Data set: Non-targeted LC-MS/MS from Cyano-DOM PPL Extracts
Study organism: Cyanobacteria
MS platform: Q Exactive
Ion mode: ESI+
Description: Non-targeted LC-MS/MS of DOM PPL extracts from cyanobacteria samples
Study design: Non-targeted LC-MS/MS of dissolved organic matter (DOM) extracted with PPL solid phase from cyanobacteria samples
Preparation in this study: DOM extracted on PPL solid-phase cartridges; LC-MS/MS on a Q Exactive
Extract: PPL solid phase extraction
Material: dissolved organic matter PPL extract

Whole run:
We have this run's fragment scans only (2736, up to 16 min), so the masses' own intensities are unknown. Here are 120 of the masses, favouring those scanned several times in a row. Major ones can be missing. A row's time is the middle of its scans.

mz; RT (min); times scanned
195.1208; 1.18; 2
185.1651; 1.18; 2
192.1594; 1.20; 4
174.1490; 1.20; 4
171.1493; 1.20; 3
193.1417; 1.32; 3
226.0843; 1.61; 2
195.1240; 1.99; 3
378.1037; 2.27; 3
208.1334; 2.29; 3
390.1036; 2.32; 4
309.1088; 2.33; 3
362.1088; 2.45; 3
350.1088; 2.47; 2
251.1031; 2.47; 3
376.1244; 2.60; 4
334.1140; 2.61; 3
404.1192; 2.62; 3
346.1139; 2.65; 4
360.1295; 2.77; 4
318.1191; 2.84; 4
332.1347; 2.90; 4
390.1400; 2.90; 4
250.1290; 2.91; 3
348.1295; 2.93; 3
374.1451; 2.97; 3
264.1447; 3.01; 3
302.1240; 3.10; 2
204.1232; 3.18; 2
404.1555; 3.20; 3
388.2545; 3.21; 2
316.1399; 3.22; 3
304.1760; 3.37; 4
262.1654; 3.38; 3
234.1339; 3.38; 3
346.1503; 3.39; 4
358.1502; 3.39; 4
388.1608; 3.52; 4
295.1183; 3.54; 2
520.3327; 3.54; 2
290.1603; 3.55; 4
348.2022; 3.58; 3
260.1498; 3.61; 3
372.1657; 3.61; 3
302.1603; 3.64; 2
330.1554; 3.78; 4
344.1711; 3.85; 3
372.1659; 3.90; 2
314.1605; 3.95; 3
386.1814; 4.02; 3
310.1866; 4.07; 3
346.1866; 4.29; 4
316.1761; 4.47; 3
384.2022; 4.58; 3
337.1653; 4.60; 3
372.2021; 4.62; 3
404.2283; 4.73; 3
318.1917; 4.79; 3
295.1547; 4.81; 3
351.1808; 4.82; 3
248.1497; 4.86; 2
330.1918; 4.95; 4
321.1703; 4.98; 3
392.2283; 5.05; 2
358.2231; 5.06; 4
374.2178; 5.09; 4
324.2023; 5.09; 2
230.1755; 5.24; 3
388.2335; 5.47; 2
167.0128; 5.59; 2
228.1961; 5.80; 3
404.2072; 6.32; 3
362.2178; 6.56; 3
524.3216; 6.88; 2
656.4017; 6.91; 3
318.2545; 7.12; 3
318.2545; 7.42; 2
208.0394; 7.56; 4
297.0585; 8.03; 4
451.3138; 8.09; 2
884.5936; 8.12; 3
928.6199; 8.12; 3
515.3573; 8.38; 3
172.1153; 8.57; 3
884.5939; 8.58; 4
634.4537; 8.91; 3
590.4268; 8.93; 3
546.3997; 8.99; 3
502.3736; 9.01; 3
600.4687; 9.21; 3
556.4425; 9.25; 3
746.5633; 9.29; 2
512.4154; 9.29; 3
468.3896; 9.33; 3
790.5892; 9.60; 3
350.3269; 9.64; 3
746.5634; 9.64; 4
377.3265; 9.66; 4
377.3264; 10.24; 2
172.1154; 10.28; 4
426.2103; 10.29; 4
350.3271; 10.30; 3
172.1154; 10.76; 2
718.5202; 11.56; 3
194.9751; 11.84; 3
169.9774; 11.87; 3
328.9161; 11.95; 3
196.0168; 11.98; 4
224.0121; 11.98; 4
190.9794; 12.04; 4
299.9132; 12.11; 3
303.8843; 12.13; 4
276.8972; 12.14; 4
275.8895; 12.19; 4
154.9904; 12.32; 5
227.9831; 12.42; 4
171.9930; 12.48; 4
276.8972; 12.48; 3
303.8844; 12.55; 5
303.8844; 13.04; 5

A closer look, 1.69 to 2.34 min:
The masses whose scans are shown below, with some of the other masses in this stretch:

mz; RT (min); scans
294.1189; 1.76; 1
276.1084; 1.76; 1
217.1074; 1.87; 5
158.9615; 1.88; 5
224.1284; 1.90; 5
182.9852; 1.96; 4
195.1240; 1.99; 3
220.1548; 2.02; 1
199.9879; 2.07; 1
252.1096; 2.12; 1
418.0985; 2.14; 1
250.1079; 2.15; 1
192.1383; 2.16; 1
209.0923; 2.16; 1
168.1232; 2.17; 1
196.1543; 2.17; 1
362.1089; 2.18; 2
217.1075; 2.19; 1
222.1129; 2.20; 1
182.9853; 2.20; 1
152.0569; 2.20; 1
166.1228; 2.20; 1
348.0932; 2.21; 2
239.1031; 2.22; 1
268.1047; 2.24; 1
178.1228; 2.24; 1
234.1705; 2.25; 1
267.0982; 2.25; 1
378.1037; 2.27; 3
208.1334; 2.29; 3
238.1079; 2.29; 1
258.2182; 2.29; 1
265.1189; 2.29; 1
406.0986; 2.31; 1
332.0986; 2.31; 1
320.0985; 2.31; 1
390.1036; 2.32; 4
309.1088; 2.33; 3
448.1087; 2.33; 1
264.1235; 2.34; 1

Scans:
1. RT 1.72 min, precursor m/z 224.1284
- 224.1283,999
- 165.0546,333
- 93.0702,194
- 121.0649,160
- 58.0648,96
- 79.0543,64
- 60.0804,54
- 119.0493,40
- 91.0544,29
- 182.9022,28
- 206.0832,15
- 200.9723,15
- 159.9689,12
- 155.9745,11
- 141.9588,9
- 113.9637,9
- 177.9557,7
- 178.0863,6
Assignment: The ion is C12H18NO3+. Estimated probability 1.00.
Assigned peaks: 58.0648 = C3H8N+ (C9H10O3 lost); 60.0804 = C3H10N+ (C9H8O3 lost); 79.0543 = C6H7+ (C6H11NO3 lost); 91.0544 = C7H7+ (C5H11NO3 lost); 93.0702 = C7H9+ (C5H9NO3 lost); 119.0493 = C8H7O+ (C4H11NO2 lost); 121.0649 = C8H9O+ (C4H9NO2 lost); 165.0546 = C9H9O3+ (C3H9N lost); 224.1283 = C12H18NO3+ (precursor)

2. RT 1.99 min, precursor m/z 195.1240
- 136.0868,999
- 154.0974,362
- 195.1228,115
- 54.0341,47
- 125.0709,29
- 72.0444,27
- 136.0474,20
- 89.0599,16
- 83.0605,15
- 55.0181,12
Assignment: The ion is C9H15N4O+. Estimated probability 0.96.
Assigned peaks: 54.0341 = C3H4N+ (C6H11N3O lost); 136.0868 = C7H10N3+ (C2H5NO lost); 154.0974 = C7H12N3O+ (C2H3N lost); 195.1228 = C9H15N4O+ (precursor)

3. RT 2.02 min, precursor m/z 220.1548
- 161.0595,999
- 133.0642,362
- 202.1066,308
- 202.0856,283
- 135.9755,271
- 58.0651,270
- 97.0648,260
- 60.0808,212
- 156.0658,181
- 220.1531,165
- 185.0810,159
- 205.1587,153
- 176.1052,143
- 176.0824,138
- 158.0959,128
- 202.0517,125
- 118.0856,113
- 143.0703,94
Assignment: The ion is C10H22NO4+. This scan alone may not settle the call.

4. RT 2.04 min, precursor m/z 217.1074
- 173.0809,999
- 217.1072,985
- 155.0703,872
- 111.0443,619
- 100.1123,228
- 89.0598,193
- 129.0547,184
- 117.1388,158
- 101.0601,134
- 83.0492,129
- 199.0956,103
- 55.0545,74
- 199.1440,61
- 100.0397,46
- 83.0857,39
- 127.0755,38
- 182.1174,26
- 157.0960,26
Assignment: Tentatively Lactone G (AA-DEG), O=C1CCCCC(=O)OCCOCCO1 or a related isomer (C10H16O5, [M+H]+). Estimated probability 0.61.
Ranked candidates for C10H16O5 [M+H]+: Lactone G (AA-DEG), O=C1CCCCC(=O)OCCOCCO1 (0.30); none of these (0.70)
Assigned peaks: 55.0545 = C4H7+ (C6H10O5 lost); 83.0492 = C5H7O+ (C5H10O4 lost); 89.0598 = C4H9O2+ (C6H8O3 lost); 101.0601 = C5H9O2+ (C5H8O3 lost); 111.0443 = C6H7O2+ (C4H10O3 lost); 129.0547 = C6H9O3+ (C4H8O2 lost); 155.0703 = C8H11O3+ (C2H6O2 lost); 173.0809 = C8H13O4+ (C2H4O lost); 199.0956 = C10H15O4+ (H2O lost); 217.1072 = C10H17O5+ (precursor)

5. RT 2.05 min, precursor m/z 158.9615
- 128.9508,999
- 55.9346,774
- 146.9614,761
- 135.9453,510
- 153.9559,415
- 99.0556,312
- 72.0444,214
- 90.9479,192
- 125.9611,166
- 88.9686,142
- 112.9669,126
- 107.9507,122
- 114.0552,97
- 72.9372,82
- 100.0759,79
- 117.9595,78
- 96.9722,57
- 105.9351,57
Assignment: Likely salt cluster ion. Estimated probability 0.80.

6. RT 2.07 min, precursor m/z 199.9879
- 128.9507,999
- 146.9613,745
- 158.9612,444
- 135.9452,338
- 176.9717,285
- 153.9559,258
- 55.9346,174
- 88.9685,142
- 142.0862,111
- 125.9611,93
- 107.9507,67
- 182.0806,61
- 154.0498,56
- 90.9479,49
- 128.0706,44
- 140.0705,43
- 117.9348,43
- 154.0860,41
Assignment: Likely inorganic or metal-containing ion. Estimated probability 0.80.

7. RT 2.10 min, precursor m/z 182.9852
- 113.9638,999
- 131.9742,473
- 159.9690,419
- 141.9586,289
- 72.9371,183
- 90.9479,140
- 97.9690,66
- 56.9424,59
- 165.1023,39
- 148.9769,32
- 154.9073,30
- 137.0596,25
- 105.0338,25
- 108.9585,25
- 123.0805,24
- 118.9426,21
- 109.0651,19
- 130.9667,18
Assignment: Likely inorganic or metal-containing ion. Estimated probability 0.80.

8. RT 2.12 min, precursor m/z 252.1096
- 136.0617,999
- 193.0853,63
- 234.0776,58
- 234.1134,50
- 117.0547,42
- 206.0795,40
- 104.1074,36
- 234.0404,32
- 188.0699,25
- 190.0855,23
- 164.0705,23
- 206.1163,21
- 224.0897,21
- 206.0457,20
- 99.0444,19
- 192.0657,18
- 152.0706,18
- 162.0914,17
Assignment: Ion formula probably C9H18NO7+. This scan alone may not settle the call.

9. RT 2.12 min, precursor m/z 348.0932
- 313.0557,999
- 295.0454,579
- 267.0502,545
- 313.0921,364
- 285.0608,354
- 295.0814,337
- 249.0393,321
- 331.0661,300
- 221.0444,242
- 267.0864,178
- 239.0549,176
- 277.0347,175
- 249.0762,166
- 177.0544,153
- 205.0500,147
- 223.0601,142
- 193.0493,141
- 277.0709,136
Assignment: Likely formula C13H14O10 ([M+NH4]+, ion C13H18NO10+). Estimated probability 0.99. Class: Carboxylic acids and derivatives.
Assigned peaks: 177.0544 = C10H9O3+ (C3H9NO7 lost); 193.0493 = C10H9O4+ (C3H9NO6 lost); 205.0500 = C11H9O4+; 221.0444 = C11H9O5+; 223.0601 = C11H11O5+ (C2H7NO5 lost); 239.0549 = C11H11O6+ (C2H7NO4 lost); 249.0393 = C12H9O6+; 267.0502 = C12H11O7+; 277.0347 = C13H9O7+; 285.0608 = C12H13O8+ (CH5NO2 lost); 295.0454 = C13H11O8+ (2 H2O + NH3 lost); 313.0557 = C13H13O9+ (H2O + NH3 lost); 331.0661 = C13H15O10+ (NH3 lost)

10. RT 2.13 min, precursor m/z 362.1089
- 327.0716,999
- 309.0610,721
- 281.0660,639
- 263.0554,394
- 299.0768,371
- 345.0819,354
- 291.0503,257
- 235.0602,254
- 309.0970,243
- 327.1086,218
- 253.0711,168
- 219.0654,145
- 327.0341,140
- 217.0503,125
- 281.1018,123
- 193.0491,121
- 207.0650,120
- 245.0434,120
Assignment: Likely formula C14H16O10 ([M+NH4]+, ion C14H20NO10+). Estimated probability 0.99.
Assigned peaks: 193.0491 = C10H9O4+ (C4H11NO6 lost); 207.0650 = C11H11O4+ (C3H9NO6 lost); 217.0503 = C12H9O4+; 219.0654 = C12H11O4+; 235.0602 = C12H11O5+; 245.0434 = C13H9O5+; 253.0711 = C12H13O6+ (C2H7NO4 lost); 263.0554 = C13H11O6+; 281.0660 = C13H13O7+; 291.0503 = C14H11O7+; 299.0768 = C13H15O8+ (CH5NO2 lost); 309.0610 = C14H13O8+ (2 H2O + NH3 lost); 327.0716 = C14H15O9+ (H2O + NH3 lost); 345.0819 = C14H17O10+ (NH3 lost)

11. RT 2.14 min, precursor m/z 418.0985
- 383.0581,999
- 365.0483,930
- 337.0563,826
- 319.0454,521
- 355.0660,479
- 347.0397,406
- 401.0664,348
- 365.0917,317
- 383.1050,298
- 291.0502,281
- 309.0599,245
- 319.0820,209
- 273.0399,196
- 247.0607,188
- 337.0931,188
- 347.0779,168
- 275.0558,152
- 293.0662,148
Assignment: Likely formula C16H16O12 ([M+NH4]+, ion C16H20NO12+). Estimated probability 0.97.
Assigned peaks: 247.0607 = C13H11O5+ (C3H9NO7 lost); 273.0399 = C14H9O6+; 275.0558 = C14H11O6+; 291.0502 = C14H11O7+; 293.0662 = C14H13O7+ (C2H7NO5 lost); 309.0599 = C14H13O8+ (C2H7NO4 lost); 319.0454 = C15H11O8+; 337.0563 = C15H13O9+; 347.0397 = C16H11O9+; 355.0660 = C15H15O10+ (CH5NO2 lost); 365.0483 = C16H13O10+ (2 H2O + NH3 lost)

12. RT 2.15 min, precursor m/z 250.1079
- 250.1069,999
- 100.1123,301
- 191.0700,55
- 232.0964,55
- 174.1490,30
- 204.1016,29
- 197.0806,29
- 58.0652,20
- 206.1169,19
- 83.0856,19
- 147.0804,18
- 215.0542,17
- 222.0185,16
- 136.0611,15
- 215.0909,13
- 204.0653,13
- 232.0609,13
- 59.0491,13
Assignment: Ion formula probably C13H16NO4+.

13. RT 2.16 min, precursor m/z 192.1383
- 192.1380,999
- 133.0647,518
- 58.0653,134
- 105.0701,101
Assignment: The ion is C12H18NO+. Estimated probability 0.91.
Assigned peaks: 58.0653 = C3H8N+ (C9H10O lost); 105.0701 = C8H9+ (C4H9NO lost); 133.0647 = C9H9O+ (C3H9N lost); 192.1380 = C12H18NO+ (precursor)

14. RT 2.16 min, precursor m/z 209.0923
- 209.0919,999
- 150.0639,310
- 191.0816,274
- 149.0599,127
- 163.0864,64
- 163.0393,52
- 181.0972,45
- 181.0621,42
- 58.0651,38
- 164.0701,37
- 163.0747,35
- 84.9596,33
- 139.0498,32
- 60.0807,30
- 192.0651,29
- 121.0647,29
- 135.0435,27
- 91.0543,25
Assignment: Likely formula C10H12N2O3 ([M+H]+, ion C10H13N2O3+). This scan alone may not settle the call. Estimated probability 0.73.
Assigned peaks: 58.0651 = C3H8N+ (C7H5NO3 lost); 91.0543 = C7H7+ (C3H6N2O3 lost); 121.0647 = C8H9O+ (C2H4N2O2 lost); 135.0435 = C8H7O2+ (C2H6N2O lost); 139.0498 = C6H7N2O2+ (C4H6O lost); 149.0599 = C9H9O2+ (CH4N2O lost); 163.0393 = C9H7O3+ (CH6N2 lost); 163.0864 = C9H11N2O+ (CH2O2 lost); 164.0701 = C9H10NO2+ (CH3NO lost); 181.0972 = C9H13N2O2+ (CO lost); 191.0816 = C10H11N2O2+ (H2O lost); 192.0651 = C10H10NO3+ (NH3 lost); 209.0919 = C10H13N2O3+ (precursor)

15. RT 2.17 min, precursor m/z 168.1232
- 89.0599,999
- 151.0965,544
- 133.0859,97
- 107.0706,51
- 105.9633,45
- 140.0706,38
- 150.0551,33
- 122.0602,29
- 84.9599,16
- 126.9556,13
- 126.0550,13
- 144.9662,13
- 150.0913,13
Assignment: Likely Triethylene glycol, OCCOCCOCCO (C6H14O4, [M+NH4]+). Estimated probability 0.81. Class: Organooxygen compounds.
Ranked candidates for C6H14O4 [M+NH4]+: Triethylene glycol, OCCOCCOCCO (0.81); none of these (0.19)
Assigned peaks: 89.0599 = C4H9O2+ (piece *CCOCCO); 107.0706 = C4H11O3+ (piece *OCCOCCO); 133.0859 = C6H13O3+ (H2O + NH3 lost); 151.0965 = C6H15O4+ (NH3 lost)

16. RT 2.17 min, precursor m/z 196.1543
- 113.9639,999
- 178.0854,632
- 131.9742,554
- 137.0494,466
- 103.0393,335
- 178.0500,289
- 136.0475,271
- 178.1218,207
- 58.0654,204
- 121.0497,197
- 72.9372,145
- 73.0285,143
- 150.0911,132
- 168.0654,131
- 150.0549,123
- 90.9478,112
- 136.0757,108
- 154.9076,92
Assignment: Likely inorganic or metal-containing ion. This scan alone may not settle the call. Estimated probability 0.78.

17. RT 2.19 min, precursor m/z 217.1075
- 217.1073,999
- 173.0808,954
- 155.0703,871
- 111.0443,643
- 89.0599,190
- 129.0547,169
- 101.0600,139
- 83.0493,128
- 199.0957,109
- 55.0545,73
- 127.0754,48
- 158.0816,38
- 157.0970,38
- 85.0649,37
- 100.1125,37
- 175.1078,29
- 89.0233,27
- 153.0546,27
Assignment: The ion is C10H17O5+. Estimated probability 0.99.
Assigned peaks: 55.0545 = C4H7+ (C6H10O5 lost); 83.0493 = C5H7O+ (C5H10O4 lost); 89.0599 = C4H9O2+ (C6H8O3 lost); 101.0600 = C5H9O2+ (C5H8O3 lost); 111.0443 = C6H7O2+ (C4H10O3 lost); 127.0754 = C7H11O2+ (C3H6O3 lost); 129.0547 = C6H9O3+ (C4H8O2 lost); 155.0703 = C8H11O3+ (C2H6O2 lost); 173.0808 = C8H13O4+ (C2H4O lost); 199.0957 = C10H15O4+ (H2O lost); 217.1073 = C10H17O5+ (precursor)

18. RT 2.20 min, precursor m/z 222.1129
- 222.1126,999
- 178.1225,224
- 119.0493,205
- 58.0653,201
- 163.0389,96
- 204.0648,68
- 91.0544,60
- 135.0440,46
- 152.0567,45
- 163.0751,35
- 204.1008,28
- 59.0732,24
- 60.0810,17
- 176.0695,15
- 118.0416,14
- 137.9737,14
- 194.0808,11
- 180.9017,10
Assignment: The ion is C12H16NO3+. Estimated probability 1.00.
Ranked candidates for C12H16NO3 [M]+: C[N+](C)(C)CC(=O)c1ccc(C(=O)O)cc1 (in silico) (0.09); C[N+](C)(C)C(C(=O)O)C(=O)c1ccccc1 (in silico) (0.07); none of these (0.84)
Assigned peaks: 58.0653 = C3H8N+ (C9H8O3 lost); 60.0810 = C3H10N+ (C9H6O3 lost); 91.0544 = C7H7+ (C5H9NO3 lost); 119.0493 = C8H7O+ (C4H9NO2 lost); 135.0440 = C8H7O2+ (C4H9NO lost); 163.0389 = C9H7O3+ (C3H9N lost); 163.0751 = C10H11O2+ (C2H5NO lost); 178.1225 = C11H16NO+ (CO2 lost); 194.0808 = C10H12NO3+ (C2H4 lost); 204.1008 = C12H14NO2+ (H2O lost); 222.1126 = C12H16NO3+ (precursor)

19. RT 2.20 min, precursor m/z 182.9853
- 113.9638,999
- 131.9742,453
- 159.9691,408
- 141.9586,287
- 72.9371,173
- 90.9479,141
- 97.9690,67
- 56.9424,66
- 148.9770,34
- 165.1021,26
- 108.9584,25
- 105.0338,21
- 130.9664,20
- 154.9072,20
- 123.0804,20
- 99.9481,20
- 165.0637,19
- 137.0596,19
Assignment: Likely inorganic or metal-containing ion. Estimated probability 0.80.

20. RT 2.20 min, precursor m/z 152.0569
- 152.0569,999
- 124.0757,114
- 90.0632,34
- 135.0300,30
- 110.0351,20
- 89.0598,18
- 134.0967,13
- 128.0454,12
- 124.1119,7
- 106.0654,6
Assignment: The ion is C5H6N5O+.

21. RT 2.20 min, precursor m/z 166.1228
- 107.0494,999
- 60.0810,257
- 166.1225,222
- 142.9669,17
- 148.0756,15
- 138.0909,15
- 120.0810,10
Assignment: The ion is C10H16NO+. Estimated probability 1.00.
Assigned peaks: 60.0810 = C3H10N+ (C7H6O lost); 107.0494 = C7H7O+ (C3H9N lost); 166.1225 = C10H16NO+ (precursor)

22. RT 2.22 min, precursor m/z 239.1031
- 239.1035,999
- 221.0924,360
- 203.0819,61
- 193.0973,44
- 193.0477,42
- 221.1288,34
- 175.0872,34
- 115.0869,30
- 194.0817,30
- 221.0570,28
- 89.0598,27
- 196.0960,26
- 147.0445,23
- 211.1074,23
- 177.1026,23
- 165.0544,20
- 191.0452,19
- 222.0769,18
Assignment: Likely formula C11H14N2O4 ([M+H]+, ion C11H15N2O4+). Estimated probability 0.89.
Assigned peaks: 89.0598 = C4H9O2+ (C7H6N2O2 lost); 115.0869 = C5H11N2O+ (C6H4O3 lost); 147.0445 = C9H7O2+ (C2H8N2O2 lost); 165.0544 = C9H9O3+ (C2H6N2O lost); 175.0872 = C10H11N2O+ (CH2O2 + H2O lost); 177.1026 = C10H13N2O+ (CH2O3 lost); 191.0452 = C9H7N2O3+; 193.0973 = C10H13N2O2+ (CH2O2 lost); 194.0817 = C10H12NO3+ (CH3NO lost); 196.0960 = C10H14NO3+ (HNCO lost); 203.0819 = C11H11N2O2+ (2 H2O lost); 211.1074 = C10H15N2O3+ (CO lost); 221.0924 = C11H13N2O3+ (H2O lost); 222.0769 = C11H12NO4+ (NH3 lost); 239.1035 = C11H15N2O4+ (precursor)

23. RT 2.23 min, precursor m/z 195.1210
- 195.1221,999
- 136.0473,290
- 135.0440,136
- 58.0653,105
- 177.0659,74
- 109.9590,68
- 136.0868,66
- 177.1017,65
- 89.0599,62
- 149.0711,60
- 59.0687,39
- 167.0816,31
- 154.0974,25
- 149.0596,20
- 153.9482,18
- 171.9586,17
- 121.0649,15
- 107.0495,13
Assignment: The ion is C11H16NO2+. What was isolated is the M+1 isotope of that ion.

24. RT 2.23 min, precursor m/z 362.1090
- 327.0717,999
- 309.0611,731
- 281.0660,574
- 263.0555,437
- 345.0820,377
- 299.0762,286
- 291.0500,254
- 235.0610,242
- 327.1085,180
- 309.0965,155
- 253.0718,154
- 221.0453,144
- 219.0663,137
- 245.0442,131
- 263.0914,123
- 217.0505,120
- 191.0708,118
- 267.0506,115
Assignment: Likely formula C14H16O10 ([M+NH4]+, ion C14H20NO10+). Estimated probability 0.99.
Assigned peaks: 191.0708 = C11H11O3+ (C3H9NO7 lost); 217.0505 = C12H9O4+; 219.0663 = C12H11O4+; 221.0453 = C11H9O5+; 235.0610 = C12H11O5+; 245.0442 = C13H9O5+; 253.0718 = C12H13O6+ (C2H7NO4 lost); 263.0555 = C13H11O6+; 267.0506 = C12H11O7+; 281.0660 = C13H13O7+; 291.0500 = C14H11O7+; 299.0762 = C13H15O8+ (CH5NO2 lost); 309.0611 = C14H13O8+ (2 H2O + NH3 lost); 327.0717 = C14H15O9+ (H2O + NH3 lost); 345.0820 = C14H17O10+ (NH3 lost)

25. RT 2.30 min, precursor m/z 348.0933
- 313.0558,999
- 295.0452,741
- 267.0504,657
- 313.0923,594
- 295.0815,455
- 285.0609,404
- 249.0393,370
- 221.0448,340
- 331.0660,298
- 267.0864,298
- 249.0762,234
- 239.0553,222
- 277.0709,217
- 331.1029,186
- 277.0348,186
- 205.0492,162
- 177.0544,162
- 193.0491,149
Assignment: Likely formula C13H14O10 ([M+NH4]+, ion C13H18NO10+). Estimated probability 0.99. Class: Carboxylic acids and derivatives.
Assigned peaks: 177.0544 = C10H9O3+ (C3H9NO7 lost); 193.0491 = C10H9O4+ (C3H9NO6 lost); 205.0492 = C11H9O4+; 221.0448 = C11H9O5+; 239.0553 = C11H11O6+ (C2H7NO4 lost); 249.0393 = C12H9O6+; 267.0504 = C12H11O7+; 277.0348 = C13H9O7+; 285.0609 = C12H13O8+ (CH5NO2 lost); 295.0452 = C13H11O8+ (2 H2O + NH3 lost); 313.0558 = C13H13O9+ (H2O + NH3 lost); 331.0660 = C13H15O10+ (NH3 lost)

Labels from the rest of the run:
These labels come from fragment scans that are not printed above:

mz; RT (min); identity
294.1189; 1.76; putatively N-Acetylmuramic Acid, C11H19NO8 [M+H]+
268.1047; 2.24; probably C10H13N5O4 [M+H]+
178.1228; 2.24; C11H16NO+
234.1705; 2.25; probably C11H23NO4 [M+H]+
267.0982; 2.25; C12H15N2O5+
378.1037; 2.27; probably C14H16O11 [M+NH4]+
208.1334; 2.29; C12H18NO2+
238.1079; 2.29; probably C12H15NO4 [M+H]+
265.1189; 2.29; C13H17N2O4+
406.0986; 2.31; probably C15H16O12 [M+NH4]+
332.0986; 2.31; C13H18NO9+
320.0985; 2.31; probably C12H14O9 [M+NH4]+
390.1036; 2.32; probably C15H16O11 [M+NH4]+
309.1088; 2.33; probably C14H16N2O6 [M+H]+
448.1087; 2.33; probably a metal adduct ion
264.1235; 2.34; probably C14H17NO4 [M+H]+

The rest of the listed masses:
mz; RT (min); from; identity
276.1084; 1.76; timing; probably [M+H-H2O]+ of the molecule that gives 294.1189 (putatively N-Acetylmuramic Acid)
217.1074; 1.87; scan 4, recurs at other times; tentatively Lactone G (AA-DEG) or an isomer, C10H16O5 [M+H]+, usually a lab contaminant (perhaps background, or a peak's tail)
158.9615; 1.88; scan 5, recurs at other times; probably a salt cluster ion (perhaps background, or a peak's tail)
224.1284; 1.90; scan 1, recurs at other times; C12H18NO3+ (perhaps background, or a peak's tail)
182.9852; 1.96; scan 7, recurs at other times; probably an inorganic or metal-containing ion (perhaps background, or a peak's tail)
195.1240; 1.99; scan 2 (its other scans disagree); C9H15N4O+
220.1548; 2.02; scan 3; probably C10H22NO4+
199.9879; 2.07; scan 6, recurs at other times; probably an inorganic or metal-containing ion (perhaps background, or a peak's tail)
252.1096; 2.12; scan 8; tentatively C9H18NO7+
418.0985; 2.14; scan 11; probably C16H16O12 [M+NH4]+
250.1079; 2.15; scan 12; tentatively C13H16NO4+
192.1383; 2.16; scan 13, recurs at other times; C12H18NO+ (perhaps background, or a peak's tail)
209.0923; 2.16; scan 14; probably C10H12N2O3 [M+H]+
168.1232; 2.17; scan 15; likely Triethylene glycol, C6H14O4 [M+NH4]+, usually a lab contaminant
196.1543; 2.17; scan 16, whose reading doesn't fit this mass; unlabelled
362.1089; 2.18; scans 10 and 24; probably C14H16O10 [M+NH4]+
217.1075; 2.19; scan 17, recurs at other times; C10H17O5+ (perhaps background, or a peak's tail)
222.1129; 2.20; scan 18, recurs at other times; C12H16NO3+ (perhaps background, or a peak's tail)
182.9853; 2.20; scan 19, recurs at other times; probably an inorganic or metal-containing ion (perhaps background, or a peak's tail)
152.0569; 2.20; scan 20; probably C5H6N5O+
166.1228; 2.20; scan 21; C10H16NO+
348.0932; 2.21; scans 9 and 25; probably C13H14O10 [M+NH4]+
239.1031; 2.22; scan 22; probably C11H14N2O4 [M+H]+
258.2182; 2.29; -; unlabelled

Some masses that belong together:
- At 1.76 min, 2 masses probably come from one molecule, putatively N-Acetylmuramic Acid (C11H19NO8): 294.1189 [M+H]+ and 276.1084 [M+H-H2O]+.